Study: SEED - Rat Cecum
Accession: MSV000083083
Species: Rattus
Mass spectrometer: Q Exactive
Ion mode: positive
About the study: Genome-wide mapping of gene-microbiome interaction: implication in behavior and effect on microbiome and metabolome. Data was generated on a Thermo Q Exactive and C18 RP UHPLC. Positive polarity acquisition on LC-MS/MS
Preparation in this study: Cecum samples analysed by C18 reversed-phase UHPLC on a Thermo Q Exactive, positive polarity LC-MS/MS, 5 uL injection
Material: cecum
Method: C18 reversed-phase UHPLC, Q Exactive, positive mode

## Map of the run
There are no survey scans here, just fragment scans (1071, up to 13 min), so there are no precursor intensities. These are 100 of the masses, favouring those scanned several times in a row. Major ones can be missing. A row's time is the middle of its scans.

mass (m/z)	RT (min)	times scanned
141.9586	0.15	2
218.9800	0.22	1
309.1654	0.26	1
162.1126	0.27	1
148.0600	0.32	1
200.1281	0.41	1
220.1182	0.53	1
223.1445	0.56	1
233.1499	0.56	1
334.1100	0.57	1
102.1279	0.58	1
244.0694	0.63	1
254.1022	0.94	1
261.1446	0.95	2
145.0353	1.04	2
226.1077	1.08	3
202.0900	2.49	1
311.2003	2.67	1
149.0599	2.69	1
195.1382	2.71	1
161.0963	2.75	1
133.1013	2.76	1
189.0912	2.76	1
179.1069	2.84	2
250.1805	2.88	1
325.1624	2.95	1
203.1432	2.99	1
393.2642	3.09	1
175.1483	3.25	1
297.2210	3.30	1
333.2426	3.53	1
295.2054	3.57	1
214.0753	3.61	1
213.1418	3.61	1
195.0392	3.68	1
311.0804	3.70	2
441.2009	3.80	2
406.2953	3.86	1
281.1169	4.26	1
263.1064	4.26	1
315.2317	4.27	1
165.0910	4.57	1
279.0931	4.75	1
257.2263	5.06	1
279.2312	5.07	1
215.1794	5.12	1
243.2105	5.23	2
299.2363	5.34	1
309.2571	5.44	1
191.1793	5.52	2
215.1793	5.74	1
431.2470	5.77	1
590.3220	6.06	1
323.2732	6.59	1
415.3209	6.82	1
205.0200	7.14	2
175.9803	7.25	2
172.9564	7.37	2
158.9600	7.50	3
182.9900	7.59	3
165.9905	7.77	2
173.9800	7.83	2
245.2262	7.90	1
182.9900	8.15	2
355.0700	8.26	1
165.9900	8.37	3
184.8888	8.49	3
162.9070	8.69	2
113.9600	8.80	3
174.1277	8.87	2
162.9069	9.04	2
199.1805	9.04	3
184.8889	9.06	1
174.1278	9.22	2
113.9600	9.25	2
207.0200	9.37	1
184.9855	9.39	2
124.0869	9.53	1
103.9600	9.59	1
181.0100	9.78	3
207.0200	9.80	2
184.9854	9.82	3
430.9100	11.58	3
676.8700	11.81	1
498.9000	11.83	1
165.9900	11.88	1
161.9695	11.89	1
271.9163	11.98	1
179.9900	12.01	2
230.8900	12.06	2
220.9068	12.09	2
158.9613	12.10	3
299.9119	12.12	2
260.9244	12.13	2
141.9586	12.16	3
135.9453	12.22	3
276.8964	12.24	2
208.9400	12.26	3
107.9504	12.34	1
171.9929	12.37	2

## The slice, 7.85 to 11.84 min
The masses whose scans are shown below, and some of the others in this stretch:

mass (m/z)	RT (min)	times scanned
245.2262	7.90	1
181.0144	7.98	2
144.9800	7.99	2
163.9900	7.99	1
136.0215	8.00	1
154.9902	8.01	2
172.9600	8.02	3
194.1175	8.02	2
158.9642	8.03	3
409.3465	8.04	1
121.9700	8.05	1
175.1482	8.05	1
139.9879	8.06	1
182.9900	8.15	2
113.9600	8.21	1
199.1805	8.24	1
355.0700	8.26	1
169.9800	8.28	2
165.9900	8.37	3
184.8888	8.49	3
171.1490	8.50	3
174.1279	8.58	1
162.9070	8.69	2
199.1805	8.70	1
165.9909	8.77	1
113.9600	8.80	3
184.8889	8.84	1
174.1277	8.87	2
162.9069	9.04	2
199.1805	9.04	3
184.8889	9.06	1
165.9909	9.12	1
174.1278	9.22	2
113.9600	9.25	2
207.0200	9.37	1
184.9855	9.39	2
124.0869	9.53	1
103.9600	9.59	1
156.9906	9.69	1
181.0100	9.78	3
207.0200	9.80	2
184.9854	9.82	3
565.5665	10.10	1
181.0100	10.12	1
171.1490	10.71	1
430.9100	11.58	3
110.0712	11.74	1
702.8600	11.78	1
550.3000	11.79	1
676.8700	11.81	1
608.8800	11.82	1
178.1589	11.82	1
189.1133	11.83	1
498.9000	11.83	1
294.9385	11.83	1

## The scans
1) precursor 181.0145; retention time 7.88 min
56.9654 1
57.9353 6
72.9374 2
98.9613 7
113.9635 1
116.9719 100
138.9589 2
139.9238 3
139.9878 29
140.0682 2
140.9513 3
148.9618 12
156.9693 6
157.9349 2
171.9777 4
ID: Likely inorganic or metal-containing ion.

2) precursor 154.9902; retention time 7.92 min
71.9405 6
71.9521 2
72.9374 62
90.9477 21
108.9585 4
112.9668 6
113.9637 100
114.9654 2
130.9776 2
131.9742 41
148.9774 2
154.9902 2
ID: Likely inorganic or metal-containing ion.

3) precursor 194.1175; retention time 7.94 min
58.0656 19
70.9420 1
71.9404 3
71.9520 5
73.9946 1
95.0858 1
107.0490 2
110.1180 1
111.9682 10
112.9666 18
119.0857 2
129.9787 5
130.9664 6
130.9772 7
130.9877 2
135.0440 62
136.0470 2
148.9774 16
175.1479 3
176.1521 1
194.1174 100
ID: Ion C11H16NO2+, likely [M]+ of C11H16NO2; structure open.
Possible structures for C11H16NO2 [M]+ (probability):
(4-carboxyphenyl)methyl-trimethylazanium, C[N+](C)(C)Cc1ccc(C(=O)O)cc1: 53%
none of these: 47%
Peak assignments:
58.0656 C3H8N+
135.0440 C8H7O2+ (loss of C3H9N)
194.1174 C11H16NO2+ precursor

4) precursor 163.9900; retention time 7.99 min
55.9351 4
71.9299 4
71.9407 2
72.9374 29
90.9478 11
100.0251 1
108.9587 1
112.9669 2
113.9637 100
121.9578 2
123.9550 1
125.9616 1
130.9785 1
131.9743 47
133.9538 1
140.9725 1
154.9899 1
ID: Likely inorganic or metal-containing ion.

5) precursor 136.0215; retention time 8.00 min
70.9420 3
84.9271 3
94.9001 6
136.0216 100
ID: Likely inorganic or metal-containing ion.

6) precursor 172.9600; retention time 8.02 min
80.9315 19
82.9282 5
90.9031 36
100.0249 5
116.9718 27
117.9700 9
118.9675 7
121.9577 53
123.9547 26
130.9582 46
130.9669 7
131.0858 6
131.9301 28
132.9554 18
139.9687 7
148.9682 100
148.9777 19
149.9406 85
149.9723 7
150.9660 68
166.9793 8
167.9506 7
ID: Likely inorganic or metal-containing ion.

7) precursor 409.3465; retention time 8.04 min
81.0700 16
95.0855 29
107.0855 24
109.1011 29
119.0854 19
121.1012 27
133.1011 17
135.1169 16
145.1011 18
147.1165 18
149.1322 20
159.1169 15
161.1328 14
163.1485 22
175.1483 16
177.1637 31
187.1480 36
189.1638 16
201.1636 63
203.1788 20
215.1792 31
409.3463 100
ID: Composition C29H45O+; not identified further.
Peak assignments:
81.0700 C6H9+
95.0855 C7H11+
107.0855 C8H11+
109.1011 C8H13+
119.0854 C9H11+
121.1012 C9H13+
133.1011 C10H13+
135.1169 C10H15+
145.1011 C11H13+
147.1165 C11H15+
149.1322 C11H17+
159.1169 C12H15+
161.1328 C12H17+
163.1485 C12H19+
175.1483 C13H19+
177.1637 C13H21+
187.1480 C14H19+
189.1638 C14H21+
201.1636 C15H21+
203.1788 C15H23+
215.1792 C16H23+
409.3463 C29H45O+ precursor

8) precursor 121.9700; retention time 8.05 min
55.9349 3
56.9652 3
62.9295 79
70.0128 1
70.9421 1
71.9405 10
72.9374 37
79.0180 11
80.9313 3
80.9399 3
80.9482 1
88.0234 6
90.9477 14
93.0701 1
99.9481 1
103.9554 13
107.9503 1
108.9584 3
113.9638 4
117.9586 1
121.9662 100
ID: Likely inorganic or metal-containing ion.

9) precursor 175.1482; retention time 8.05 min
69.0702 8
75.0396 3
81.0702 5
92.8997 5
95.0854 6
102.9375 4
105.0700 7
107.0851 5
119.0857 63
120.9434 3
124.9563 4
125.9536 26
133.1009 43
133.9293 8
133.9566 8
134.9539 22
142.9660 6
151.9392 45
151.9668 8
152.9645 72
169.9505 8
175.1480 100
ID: Ion formula probably C13H19+.

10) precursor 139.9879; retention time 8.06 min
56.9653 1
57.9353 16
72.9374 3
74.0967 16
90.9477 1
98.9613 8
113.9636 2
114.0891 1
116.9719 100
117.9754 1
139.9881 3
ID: Likely inorganic or metal-containing ion. This scan alone may not settle the call.

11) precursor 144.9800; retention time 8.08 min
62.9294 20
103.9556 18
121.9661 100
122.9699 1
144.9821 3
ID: Likely inorganic or metal-containing ion. This scan alone may not settle the call.

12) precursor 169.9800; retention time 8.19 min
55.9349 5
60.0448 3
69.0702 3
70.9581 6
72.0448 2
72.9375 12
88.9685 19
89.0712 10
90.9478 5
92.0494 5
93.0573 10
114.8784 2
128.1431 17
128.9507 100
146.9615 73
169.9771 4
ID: Likely inorganic or metal-containing ion.

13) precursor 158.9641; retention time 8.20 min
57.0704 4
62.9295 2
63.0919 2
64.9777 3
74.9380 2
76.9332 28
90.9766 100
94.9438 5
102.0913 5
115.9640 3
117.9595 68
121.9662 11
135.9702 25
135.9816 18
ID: Likely salt cluster ion.

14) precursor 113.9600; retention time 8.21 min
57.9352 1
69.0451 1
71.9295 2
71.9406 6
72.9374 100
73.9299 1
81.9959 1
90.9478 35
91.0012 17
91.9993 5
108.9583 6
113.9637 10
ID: Likely inorganic or metal-containing ion.

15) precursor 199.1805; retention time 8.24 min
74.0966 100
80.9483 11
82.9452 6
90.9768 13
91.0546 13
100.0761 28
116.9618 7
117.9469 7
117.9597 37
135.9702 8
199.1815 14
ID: Ion C11H23N2O+, likely [M+H]+ of C11H22N2O; structure open. This scan alone may not settle the call.
Possible structures for C11H22N2O [M+H]+ (probability):
3-cyclohexyl-1,1-diethylurea, CCN(CC)C(=O)NC1CCCCC1: 31%
none of these: 69%
Peak assignments:
74.0966 C4H12N+
91.0546 C7H7+
100.0761 C5H10NO+ (loss of C6H13N)
199.1815 C11H23N2O+ precursor

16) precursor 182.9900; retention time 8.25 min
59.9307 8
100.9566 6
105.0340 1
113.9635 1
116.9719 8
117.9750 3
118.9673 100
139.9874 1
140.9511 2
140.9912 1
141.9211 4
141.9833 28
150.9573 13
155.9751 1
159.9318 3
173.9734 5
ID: Likely inorganic or metal-containing ion.

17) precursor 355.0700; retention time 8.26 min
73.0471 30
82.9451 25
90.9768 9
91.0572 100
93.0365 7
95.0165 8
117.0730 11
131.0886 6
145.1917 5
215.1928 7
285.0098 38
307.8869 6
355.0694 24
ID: Likely siloxane background ion.

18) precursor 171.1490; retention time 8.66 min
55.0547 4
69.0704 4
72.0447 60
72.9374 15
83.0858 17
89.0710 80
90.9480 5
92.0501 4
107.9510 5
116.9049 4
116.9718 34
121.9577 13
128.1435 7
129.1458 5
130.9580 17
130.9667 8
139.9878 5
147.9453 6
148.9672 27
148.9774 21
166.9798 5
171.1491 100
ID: Ion C9H19N2O+, likely [M+H]+ of C9H18N2O; structure open.
Possible structures for C9H18N2O [M+H]+ (probability):
3-Cyclohexyl-1,1-dimethylurea, CN(C)C(=O)NC1CCCCC1: 31%
none of these: 69%
Peak assignments:
55.0547 C4H7+
69.0704 C5H9+
72.0447 C3H6NO+ (loss of C6H13N)
83.0858 C6H11+ (loss of C3H8N2O)
89.0710 C3H9N2O+ (loss of C6H10)
92.0501 C6H6N+
128.1435 C8H18N+ (loss of HNCO)
171.1491 C9H19N2O+ precursor

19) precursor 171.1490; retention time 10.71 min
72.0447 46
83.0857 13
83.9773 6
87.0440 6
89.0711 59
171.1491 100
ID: Ion C9H19N2O+, likely [M+H]+ of C9H18N2O; structure open.
Possible structures for C9H18N2O [M+H]+ (probability):
3-Cyclohexyl-1,1-dimethylurea, CN(C)C(=O)NC1CCCCC1: 35%
3-(cyclohexylamino)propanamide, NC(=O)CCNC1CCCCC1: 4%
none of these: 61%
Peak assignments:
72.0447 C3H6NO+ (loss of C6H13N)
83.0857 C6H11+ (loss of C3H8N2O)
89.0711 C3H9N2O+ (loss of C6H10)
171.1491 C9H19N2O+ precursor

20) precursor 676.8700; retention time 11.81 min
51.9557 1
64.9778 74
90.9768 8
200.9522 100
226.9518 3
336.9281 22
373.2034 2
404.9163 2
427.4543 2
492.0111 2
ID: Likely inorganic or metal-containing ion.

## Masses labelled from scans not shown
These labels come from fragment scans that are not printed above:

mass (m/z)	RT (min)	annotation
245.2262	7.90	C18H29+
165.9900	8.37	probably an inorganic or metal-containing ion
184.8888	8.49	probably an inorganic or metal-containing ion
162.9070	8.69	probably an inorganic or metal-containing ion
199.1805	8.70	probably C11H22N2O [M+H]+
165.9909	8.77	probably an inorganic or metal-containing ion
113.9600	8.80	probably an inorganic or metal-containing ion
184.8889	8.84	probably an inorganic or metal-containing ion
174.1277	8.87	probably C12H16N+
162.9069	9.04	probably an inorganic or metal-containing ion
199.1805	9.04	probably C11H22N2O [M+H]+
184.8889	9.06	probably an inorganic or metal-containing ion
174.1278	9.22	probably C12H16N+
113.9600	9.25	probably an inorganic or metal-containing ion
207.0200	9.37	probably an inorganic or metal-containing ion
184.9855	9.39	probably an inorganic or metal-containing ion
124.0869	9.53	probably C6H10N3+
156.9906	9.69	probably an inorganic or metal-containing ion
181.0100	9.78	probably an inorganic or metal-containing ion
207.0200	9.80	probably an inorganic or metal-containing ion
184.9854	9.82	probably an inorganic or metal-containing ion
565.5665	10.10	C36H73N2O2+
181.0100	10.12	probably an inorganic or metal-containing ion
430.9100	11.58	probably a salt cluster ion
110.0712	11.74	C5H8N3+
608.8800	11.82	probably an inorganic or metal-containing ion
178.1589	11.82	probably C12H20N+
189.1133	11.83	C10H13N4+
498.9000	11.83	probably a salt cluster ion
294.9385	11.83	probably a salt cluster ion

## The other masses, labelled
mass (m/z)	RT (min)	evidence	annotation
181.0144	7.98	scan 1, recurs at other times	probably an inorganic or metal-containing ion (perhaps background, or a peak's tail)
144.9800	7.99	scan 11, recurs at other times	probably an inorganic or metal-containing ion (perhaps background, or a peak's tail)
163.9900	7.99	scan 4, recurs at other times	probably an inorganic or metal-containing ion (perhaps background, or a peak's tail)
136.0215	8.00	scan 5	probably an inorganic or metal-containing ion
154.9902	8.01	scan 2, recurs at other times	probably an inorganic or metal-containing ion (perhaps background, or a peak's tail)
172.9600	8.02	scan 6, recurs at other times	probably an inorganic or metal-containing ion (perhaps background, or a peak's tail)
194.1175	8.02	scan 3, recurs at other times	probably C11H16NO2 [M]+ (perhaps background, or a peak's tail)
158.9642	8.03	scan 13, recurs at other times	probably a salt cluster ion (perhaps background, or a peak's tail)
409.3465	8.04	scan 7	C29H45O+
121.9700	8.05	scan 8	probably an inorganic or metal-containing ion
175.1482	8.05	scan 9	tentatively C13H19+
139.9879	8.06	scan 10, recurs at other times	probably an inorganic or metal-containing ion (perhaps background, or a peak's tail)
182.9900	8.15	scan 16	probably an inorganic or metal-containing ion
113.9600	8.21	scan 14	probably an inorganic or metal-containing ion
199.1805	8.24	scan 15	probably C11H22N2O [M+H]+
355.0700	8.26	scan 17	probably a siloxane background ion
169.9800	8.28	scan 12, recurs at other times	probably an inorganic or metal-containing ion (perhaps background, or a peak's tail)
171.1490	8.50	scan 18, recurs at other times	probably C9H18N2O [M+H]+ (perhaps background, or a peak's tail)
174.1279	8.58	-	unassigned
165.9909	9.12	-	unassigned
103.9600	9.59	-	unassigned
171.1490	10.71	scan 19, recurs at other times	probably C9H18N2O [M+H]+ (perhaps background, or a peak's tail)
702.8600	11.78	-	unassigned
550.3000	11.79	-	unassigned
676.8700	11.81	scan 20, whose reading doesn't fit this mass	unassigned